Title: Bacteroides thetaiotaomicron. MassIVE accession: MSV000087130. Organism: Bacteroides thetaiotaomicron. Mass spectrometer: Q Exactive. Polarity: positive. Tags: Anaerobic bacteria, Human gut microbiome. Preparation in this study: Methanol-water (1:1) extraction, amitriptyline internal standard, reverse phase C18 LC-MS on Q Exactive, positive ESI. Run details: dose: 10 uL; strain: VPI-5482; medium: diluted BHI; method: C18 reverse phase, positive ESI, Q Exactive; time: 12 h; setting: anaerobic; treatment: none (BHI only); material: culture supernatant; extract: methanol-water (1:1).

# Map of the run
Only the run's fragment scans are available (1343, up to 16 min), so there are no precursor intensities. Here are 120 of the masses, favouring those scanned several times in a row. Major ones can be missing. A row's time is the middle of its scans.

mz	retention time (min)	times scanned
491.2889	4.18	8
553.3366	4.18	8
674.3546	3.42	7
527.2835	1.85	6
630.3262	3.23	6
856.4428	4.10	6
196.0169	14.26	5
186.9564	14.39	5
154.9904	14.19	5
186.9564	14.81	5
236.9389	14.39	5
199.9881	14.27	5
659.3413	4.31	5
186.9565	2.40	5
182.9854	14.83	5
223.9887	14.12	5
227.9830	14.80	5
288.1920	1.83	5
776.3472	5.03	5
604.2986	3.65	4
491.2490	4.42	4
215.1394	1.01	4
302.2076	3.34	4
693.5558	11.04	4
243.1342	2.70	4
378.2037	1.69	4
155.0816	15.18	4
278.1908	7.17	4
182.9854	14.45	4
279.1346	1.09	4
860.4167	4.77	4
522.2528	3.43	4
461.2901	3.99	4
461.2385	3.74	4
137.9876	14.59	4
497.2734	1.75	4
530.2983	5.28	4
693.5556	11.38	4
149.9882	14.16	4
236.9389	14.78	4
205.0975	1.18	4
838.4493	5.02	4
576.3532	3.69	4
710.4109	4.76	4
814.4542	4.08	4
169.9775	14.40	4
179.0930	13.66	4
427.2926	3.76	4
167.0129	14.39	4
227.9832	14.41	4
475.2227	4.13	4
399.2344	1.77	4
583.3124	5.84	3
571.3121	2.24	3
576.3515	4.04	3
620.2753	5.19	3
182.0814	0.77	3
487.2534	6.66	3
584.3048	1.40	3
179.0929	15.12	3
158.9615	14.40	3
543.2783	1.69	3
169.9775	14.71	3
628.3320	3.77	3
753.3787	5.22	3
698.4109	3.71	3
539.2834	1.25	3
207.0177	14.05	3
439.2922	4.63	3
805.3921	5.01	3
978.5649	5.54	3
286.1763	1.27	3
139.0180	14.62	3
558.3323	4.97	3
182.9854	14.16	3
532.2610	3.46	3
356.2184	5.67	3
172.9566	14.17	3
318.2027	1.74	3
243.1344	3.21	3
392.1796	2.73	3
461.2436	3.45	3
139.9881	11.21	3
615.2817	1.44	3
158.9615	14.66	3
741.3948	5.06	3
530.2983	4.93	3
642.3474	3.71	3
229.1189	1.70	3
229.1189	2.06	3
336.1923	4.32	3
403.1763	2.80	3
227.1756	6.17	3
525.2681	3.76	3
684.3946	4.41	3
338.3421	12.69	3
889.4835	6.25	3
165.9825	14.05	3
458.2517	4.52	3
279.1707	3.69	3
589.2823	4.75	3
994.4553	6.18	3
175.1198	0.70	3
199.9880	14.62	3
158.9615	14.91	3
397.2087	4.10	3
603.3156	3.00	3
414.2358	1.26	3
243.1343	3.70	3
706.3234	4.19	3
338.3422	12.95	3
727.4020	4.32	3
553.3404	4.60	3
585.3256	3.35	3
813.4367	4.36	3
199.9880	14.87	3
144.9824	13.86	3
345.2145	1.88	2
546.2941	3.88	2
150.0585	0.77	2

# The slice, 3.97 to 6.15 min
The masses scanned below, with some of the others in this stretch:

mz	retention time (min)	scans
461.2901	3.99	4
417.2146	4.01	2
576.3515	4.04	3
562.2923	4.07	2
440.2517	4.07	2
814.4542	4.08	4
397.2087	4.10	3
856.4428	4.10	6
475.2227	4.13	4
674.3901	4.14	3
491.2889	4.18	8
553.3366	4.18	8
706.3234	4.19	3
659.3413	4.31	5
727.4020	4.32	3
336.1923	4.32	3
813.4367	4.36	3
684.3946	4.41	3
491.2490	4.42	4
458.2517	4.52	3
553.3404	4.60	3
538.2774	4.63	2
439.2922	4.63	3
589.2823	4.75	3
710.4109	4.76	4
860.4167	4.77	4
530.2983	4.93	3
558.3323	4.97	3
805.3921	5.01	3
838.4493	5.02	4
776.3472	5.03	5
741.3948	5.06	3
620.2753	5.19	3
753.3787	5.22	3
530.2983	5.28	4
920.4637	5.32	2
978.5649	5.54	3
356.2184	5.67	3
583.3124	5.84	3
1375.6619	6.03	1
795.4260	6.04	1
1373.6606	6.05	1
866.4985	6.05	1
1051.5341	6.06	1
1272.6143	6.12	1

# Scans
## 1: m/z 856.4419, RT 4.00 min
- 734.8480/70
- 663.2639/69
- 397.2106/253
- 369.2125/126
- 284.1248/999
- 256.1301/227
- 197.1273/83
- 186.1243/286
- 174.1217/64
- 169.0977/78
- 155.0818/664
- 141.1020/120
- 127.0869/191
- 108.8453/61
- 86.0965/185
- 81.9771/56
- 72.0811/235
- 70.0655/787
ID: Ion C37H62N9O14+, likely [M+H]+ of C37H61N9O14; structure open. Likely class: Carboxylic acids and derivatives.
Assigned peaks:
  m/z 70.0655 C4H8N+
  m/z 72.0811 C4H10N+
  m/z 86.0965 C5H12N+
  m/z 127.0869 C6H11N2O+
  m/z 141.1020 C7H13N2O+
  m/z 155.0818 C7H11N2O2+
  m/z 169.0977 C8H13N2O2+
  m/z 186.1243 C8H16N3O2+
  m/z 397.2106 C19H25N8O2+

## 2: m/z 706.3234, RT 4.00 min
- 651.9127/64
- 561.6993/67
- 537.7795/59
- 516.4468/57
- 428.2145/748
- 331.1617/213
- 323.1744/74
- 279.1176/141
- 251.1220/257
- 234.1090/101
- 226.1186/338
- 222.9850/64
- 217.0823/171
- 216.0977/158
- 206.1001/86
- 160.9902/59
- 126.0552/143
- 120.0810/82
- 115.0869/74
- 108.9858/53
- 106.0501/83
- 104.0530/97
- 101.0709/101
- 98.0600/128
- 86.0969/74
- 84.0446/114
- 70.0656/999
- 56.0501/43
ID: Ion C32H48N7O9S+, likely [M+H]+ of C32H47N7O9S; structure open.
Candidates for C32H47N7O9S [M+H]+, with the chance of each:
  CSCCC(N)C(=O)NC(Cc1ccccc1)C(=O)N1CCCC1C(=O)N1CCCC1C(=O)NC(CCC(N)=O)C(=O)NC(CO)C(=O)O (in silico) 0.18
  not listed 0.82
Assigned peaks:
  m/z 56.0501 C3H6N+
  m/z 70.0656 C4H8N+
  m/z 84.0446 C4H6NO+
  m/z 86.0969 C5H12N+
  m/z 98.0600 C5H8NO+
  m/z 101.0709 C4H9N2O+
  m/z 104.0530 C4H10NS+
  m/z 106.0501 C3H8NO3+
  m/z 108.9858 C4HN2S+
  m/z 115.0869 C5H11N2O+
  m/z 120.0810 C8H10N+
  m/z 126.0552 C6H8NO2+
  m/z 160.9902 C5H5O4S+
  m/z 216.0977 C8H14N3O4+
  m/z 217.0823 C8H13N2O5+
  m/z 226.1186 C10H16N3O3+
  m/z 234.1090 C8H16N3O5+
  m/z 251.1220 C13H19N2OS+
  m/z 279.1176 C22H15+
  m/z 331.1617 C13H23N4O6+
  m/z 428.2145 C18H30N5O7+

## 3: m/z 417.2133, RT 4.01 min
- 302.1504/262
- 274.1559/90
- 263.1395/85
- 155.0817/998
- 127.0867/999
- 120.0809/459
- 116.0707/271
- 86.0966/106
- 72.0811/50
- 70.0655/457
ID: Ion C21H29N4O5+, likely [M+H]+ of C21H28N4O5; structure open. Likely class: Polypeptides.
Candidates for C21H28N4O5 [M+H]+, with the chance of each:
  NCC(=O)N1CCCC1C(=O)NC(Cc1ccccc1)C(=O)N1CCCC1C(=O)O (in silico) 0.21
  not listed 0.79
Assigned peaks:
  m/z 70.0655 C4H8N+
  m/z 72.0811 C4H10N+
  m/z 86.0966 C5H12N+
  m/z 116.0707 C5H10NO2+
  m/z 120.0809 C8H10N+
  m/z 127.0867 C6H11N2O+
  m/z 155.0817 C7H11N2O2+
  m/z 263.1395 C14H19N2O3+
  m/z 274.1559 C15H20N3O2+
  m/z 302.1504 C16H20N3O3+

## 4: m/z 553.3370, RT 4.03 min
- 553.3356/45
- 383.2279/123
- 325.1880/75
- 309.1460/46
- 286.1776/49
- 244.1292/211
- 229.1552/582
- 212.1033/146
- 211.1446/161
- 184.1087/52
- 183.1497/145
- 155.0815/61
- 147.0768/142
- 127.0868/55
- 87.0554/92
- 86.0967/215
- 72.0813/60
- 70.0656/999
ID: Ion C26H45N6O7+, likely [M+H]+ of C26H44N6O7; structure open.
Assigned peaks:
  m/z 70.0656 C4H8N+
  m/z 72.0813 C4H10N+
  m/z 86.0967 C5H12N+
  m/z 87.0554 C3H7N2O+
  m/z 127.0868 C6H11N2O+
  m/z 147.0768 C5H11N2O3+
  m/z 155.0815 C7H11N2O2+
  m/z 183.1497 C10H19N2O+
  m/z 184.1087 C8H14N3O2+
  m/z 211.1446 C11H19N2O2+
  m/z 212.1033 C9H14N3O3+
  m/z 229.1552 C11H21N2O3+
  m/z 244.1292 C10H18N3O4+
  m/z 325.1880 C15H25N4O4+
  m/z 553.3356 C26H45N6O7+ (precursor)

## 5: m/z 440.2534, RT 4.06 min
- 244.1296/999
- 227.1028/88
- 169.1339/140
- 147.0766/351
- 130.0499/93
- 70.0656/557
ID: Ion C20H34N5O6+, likely [M+H]+ of C20H33N5O6; structure open. Likely class: Polypeptides.
Candidates for C20H33N5O6 [M+H]+, with the chance of each:
  CC(C)C(NC(=O)C1CCCN1)C(=O)N1CCCC1C(=O)NC(CCC(N)=O)C(=O)O (in silico) 0.22
  not listed 0.78
Assigned peaks:
  m/z 70.0656 C4H8N+
  m/z 130.0499 C5H8NO3+
  m/z 147.0766 C5H11N2O3+
  m/z 169.1339 C9H17N2O+
  m/z 227.1028 C10H15N2O4+
  m/z 244.1296 C10H18N3O4+

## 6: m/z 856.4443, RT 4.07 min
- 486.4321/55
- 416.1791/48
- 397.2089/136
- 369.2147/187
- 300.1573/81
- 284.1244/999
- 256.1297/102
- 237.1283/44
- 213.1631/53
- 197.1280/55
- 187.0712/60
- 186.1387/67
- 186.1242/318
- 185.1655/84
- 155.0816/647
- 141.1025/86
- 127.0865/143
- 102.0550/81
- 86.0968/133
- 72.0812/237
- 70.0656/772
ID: Ion C37H62N9O14+, likely [M+H]+ of C37H61N9O14; structure open. Likely class: Carboxylic acids and derivatives.
Assigned peaks:
  m/z 70.0656 C4H8N+
  m/z 72.0812 C4H10N+
  m/z 86.0968 C5H12N+
  m/z 102.0550 C4H8NO2+
  m/z 127.0865 C6H11N2O+
  m/z 141.1025 C7H13N2O+
  m/z 155.0816 C7H11N2O2+
  m/z 185.1655 C10H21N2O+
  m/z 186.1242 C8H16N3O2+
  m/z 187.0712 C7H11N2O4+
  m/z 197.1280 C10H17N2O2+
  m/z 213.1631 C16H21+
  m/z 237.1283 C17H17O+
  m/z 256.1297 C11H18N3O4+
  m/z 284.1244 C12H18N3O5+
  m/z 300.1573 C14H18N7O+

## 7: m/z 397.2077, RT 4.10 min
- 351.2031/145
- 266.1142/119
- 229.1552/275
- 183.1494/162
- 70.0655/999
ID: Ion C18H29N4O6+, likely [M+H]+ of C18H28N4O6; structure open.
Candidates for C18H28N4O6 [M+H]+, with the chance of each:
  CCC(C)C(NC(=O)C1CCCN1C(=O)CNC(=O)C1CCC(=O)N1)C(=O)O (in silico) 0.11
  CC(C)CC(NC(=O)C1CCCN1C(=O)CNC(=O)C1CCC(=O)N1)C(=O)O (in silico) 0.03
  not listed 0.86
Assigned peaks:
  m/z 70.0655 C4H8N+
  m/z 183.1494 C10H19N2O+
  m/z 229.1552 C11H21N2O3+
  m/z 266.1142 C12H16N3O4+
  m/z 351.2031 C17H27N4O4+

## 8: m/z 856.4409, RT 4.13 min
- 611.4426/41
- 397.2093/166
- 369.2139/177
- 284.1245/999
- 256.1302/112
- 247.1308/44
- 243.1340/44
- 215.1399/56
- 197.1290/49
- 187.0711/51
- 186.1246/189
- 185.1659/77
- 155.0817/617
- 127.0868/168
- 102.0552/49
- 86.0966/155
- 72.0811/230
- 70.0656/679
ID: Ion C37H62N9O14+, likely [M+H]+ of C37H61N9O14; structure open.
Assigned peaks:
  m/z 70.0656 C4H8N+
  m/z 72.0811 C4H10N+
  m/z 86.0966 C5H12N+
  m/z 102.0552 C4H8NO2+
  m/z 127.0868 C6H11N2O+
  m/z 155.0817 C7H11N2O2+
  m/z 185.1659 C10H21N2O+
  m/z 186.1246 C8H16N3O2+
  m/z 187.0711 C7H11N2O4+
  m/z 197.1290 C10H17N2O2+
  m/z 215.1399 C10H19N2O3+
  m/z 243.1340 C11H19N2O4+
  m/z 247.1308 C11H15N6O+
  m/z 284.1245 C12H18N3O5+

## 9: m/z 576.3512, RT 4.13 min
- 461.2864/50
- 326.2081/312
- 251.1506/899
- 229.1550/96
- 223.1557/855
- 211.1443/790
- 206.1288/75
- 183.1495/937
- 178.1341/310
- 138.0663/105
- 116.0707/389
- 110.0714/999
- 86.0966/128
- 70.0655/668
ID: Ion C28H46N7O6+, likely [M+H]+ of C28H45N7O6; structure open. Likely class: Polypeptides.
Assigned peaks:
  m/z 70.0655 C4H8N+
  m/z 86.0966 C5H12N+
  m/z 110.0714 C5H8N3+
  m/z 116.0707 C5H10NO2+
  m/z 138.0663 C6H8N3O+
  m/z 178.1341 C10H16N3+
  m/z 183.1495 C10H19N2O+
  m/z 206.1288 C11H16N3O+
  m/z 211.1443 C11H19N2O2+
  m/z 223.1557 C11H19N4O+
  m/z 229.1550 C11H21N2O3+
  m/z 251.1506 C12H19N4O2+
  m/z 461.2864 C23H37N6O4+

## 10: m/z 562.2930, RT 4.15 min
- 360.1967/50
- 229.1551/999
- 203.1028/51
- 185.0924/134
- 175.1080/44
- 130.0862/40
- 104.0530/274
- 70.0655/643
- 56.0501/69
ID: Ion C24H44N5O8S+, likely [M+H]+ of C24H43N5O8S; structure open.
Candidates for C24H43N5O8S [M+H]+, with the chance of each:
  CSCCC(NC(=O)C(NC(=O)C(N)C(C)O)C(C)O)C(=O)N1CCCC1C(=O)NC(CC(C)C)C(=O)O (in silico) 0.07
  CCC(C)C(NC(=O)C1CCCN1C(=O)C(CCSC)NC(=O)C(NC(=O)C(N)C(C)O)C(C)O)C(=O)O (in silico) 0.05
  not listed 0.88
Assigned peaks:
  m/z 56.0501 C3H6N+
  m/z 70.0655 C4H8N+
  m/z 104.0530 C4H10NS+
  m/z 130.0862 C6H12NO2+
  m/z 175.1080 C7H15N2O3+
  m/z 185.0924 C8H13N2O3+
  m/z 203.1028 C8H15N2O4+
  m/z 229.1551 C11H21N2O3+

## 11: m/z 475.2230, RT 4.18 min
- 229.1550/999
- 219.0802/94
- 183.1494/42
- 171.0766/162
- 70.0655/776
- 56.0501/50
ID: Composition C20H35N4O7S+; not identified further.
Assigned peaks:
  m/z 56.0501 C3H6N+
  m/z 70.0655 C4H8N+
  m/z 171.0766 C7H11N2O3+
  m/z 183.1494 C10H19N2O+
  m/z 229.1550 C11H21N2O3+

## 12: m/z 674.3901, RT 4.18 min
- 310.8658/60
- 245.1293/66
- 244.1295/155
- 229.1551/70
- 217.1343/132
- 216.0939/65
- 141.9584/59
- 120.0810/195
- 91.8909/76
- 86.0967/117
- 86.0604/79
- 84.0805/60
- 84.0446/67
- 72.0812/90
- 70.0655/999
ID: Composition C33H52N7O8+; not identified further.
Assigned peaks:
  m/z 70.0655 C4H8N+
  m/z 72.0812 C4H10N+
  m/z 84.0446 C4H6NO+
  m/z 84.0805 C5H10N+
  m/z 86.0604 C4H8NO+
  m/z 86.0967 C5H12N+
  m/z 120.0810 C8H10N+
  m/z 217.1343 C13H17N2O+
  m/z 229.1551 C11H21N2O3+
  m/z 244.1295 C10H18N3O4+
  m/z 245.1293 C14H17N2O2+

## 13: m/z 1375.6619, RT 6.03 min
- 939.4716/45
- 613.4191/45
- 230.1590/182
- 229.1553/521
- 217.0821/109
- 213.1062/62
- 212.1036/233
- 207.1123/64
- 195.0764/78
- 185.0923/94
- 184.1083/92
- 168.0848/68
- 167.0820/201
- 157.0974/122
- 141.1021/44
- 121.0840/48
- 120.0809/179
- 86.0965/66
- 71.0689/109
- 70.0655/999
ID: By mass alone: 167.0820 C8H11N2O2+, 157.0974 C7H13N2O2+, 120.0809 C8H10N+, 86.0965 C5H12N+, 70.0655 C4H8N+.

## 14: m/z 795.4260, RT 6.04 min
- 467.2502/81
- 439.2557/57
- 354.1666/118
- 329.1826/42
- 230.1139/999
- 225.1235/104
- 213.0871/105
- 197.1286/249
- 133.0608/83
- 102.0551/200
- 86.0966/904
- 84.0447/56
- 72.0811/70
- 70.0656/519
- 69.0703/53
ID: Ion C36H59N8O12+, likely [M+H]+ of C36H58N8O12; structure open.
Assigned peaks:
  m/z 69.0703 C5H9+
  m/z 70.0656 C4H8N+
  m/z 72.0811 C4H10N+
  m/z 84.0447 C4H6NO+
  m/z 86.0966 C5H12N+
  m/z 102.0551 C4H8NO2+
  m/z 133.0608 C4H9N2O3+
  m/z 197.1286 C10H17N2O2+
  m/z 213.0871 C9H13N2O4+
  m/z 225.1235 C11H17N2O3+
  m/z 230.1139 C9H16N3O4+

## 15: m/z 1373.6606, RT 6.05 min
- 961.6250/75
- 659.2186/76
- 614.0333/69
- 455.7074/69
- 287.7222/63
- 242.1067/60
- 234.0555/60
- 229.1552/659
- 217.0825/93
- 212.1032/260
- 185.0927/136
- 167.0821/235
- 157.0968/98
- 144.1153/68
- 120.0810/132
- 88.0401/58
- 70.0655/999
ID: By mass alone: 167.0821 C8H11N2O2+, 120.0810 C8H10N+, 70.0655 C4H8N+.

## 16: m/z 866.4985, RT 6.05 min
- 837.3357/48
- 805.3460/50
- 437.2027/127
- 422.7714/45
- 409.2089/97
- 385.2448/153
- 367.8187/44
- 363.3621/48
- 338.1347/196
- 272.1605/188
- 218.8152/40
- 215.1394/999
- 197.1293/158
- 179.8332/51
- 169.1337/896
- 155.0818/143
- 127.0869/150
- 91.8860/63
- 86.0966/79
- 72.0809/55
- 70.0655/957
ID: By mass alone: 169.1337 C9H17N2O+, 155.0818 C7H11N2O2+, 127.0869 C6H11N2O+, 86.0966 C5H12N+, 72.0809 C4H10N+, 70.0655 C4H8N+.

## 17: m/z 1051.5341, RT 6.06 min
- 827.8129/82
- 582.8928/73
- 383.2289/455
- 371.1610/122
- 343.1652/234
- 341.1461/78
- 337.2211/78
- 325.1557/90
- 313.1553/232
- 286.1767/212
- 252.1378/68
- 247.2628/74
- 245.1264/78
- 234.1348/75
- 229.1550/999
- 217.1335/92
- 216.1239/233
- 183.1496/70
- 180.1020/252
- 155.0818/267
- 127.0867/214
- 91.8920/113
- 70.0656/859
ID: Ion C52H75N8O15+, likely [M+H]+ of C52H74N8O15; structure open. Likely class: Carboxylic acids and derivatives.
Assigned peaks:
  m/z 70.0656 C4H8N+
  m/z 127.0867 C6H11N2O+
  m/z 155.0818 C7H11N2O2+
  m/z 180.1020 C10H14NO2+
  m/z 183.1496 C10H19N2O+
  m/z 217.1335 C13H17N2O+
  m/z 229.1550 C11H21N2O3+
  m/z 245.1264 C10H13N8+
  m/z 252.1378 C17H18NO+
  m/z 286.1767 C13H24N3O4+
  m/z 313.1553 C18H21N2O3+
  m/z 325.1557 C19H21N2O3+
  m/z 343.1652 C19H23N2O4+

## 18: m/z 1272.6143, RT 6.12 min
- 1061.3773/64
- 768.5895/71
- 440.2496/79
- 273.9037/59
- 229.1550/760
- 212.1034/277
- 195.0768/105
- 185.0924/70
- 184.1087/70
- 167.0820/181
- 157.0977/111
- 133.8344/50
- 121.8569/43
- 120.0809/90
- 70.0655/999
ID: By mass alone: 167.0820 C8H11N2O2+, 157.0977 C7H13N2O2+, 120.0809 C8H10N+, 70.0655 C4H8N+.

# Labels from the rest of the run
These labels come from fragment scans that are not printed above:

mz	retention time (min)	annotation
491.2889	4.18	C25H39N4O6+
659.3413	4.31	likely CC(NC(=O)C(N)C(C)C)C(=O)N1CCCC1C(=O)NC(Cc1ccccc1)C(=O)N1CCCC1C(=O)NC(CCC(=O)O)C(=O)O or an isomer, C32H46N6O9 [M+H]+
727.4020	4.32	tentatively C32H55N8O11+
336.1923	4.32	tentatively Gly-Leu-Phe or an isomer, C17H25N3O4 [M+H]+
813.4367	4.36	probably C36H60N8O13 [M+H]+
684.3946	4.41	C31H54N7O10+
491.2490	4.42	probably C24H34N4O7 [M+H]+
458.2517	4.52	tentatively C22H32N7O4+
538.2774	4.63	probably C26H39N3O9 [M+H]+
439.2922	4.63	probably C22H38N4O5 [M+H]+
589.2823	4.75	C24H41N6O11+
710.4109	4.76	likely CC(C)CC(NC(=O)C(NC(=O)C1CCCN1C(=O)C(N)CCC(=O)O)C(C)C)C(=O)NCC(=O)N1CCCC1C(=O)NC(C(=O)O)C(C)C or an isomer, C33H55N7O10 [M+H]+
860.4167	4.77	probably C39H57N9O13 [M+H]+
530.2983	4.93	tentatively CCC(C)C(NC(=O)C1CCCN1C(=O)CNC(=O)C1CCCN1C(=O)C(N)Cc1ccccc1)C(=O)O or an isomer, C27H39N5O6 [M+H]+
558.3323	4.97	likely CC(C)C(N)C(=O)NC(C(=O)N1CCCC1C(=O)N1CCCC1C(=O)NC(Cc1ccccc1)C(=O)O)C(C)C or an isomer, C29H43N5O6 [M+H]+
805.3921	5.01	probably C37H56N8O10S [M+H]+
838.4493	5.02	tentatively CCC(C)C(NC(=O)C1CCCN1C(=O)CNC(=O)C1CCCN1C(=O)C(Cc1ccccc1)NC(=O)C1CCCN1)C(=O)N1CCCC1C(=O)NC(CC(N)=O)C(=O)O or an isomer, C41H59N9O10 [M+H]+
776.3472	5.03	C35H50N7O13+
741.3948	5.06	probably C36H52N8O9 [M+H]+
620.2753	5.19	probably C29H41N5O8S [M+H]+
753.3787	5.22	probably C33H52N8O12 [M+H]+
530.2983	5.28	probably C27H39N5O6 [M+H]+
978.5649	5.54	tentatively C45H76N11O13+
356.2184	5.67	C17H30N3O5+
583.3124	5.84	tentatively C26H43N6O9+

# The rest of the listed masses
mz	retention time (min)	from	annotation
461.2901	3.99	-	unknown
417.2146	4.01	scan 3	probably C21H28N4O5 [M+H]+
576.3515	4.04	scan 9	probably C28H45N7O6 [M+H]+
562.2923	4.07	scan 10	probably C24H43N5O8S [M+H]+
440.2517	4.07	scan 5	probably C20H33N5O6 [M+H]+
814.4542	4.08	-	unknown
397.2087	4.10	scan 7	probably C18H28N4O6 [M+H]+
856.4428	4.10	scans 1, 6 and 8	probably C37H61N9O14 [M+H]+
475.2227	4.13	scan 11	C20H35N4O7S+
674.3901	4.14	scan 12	C33H52N7O8+
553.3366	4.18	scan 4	probably C26H44N6O7 [M+H]+
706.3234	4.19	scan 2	probably C32H47N7O9S [M+H]+
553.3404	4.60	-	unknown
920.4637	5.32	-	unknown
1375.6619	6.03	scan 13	unknown
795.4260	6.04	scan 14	probably C36H58N8O12 [M+H]+
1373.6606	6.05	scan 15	unknown
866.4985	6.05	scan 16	unknown
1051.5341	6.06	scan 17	probably C52H74N8O15 [M+H]+
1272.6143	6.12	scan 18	unknown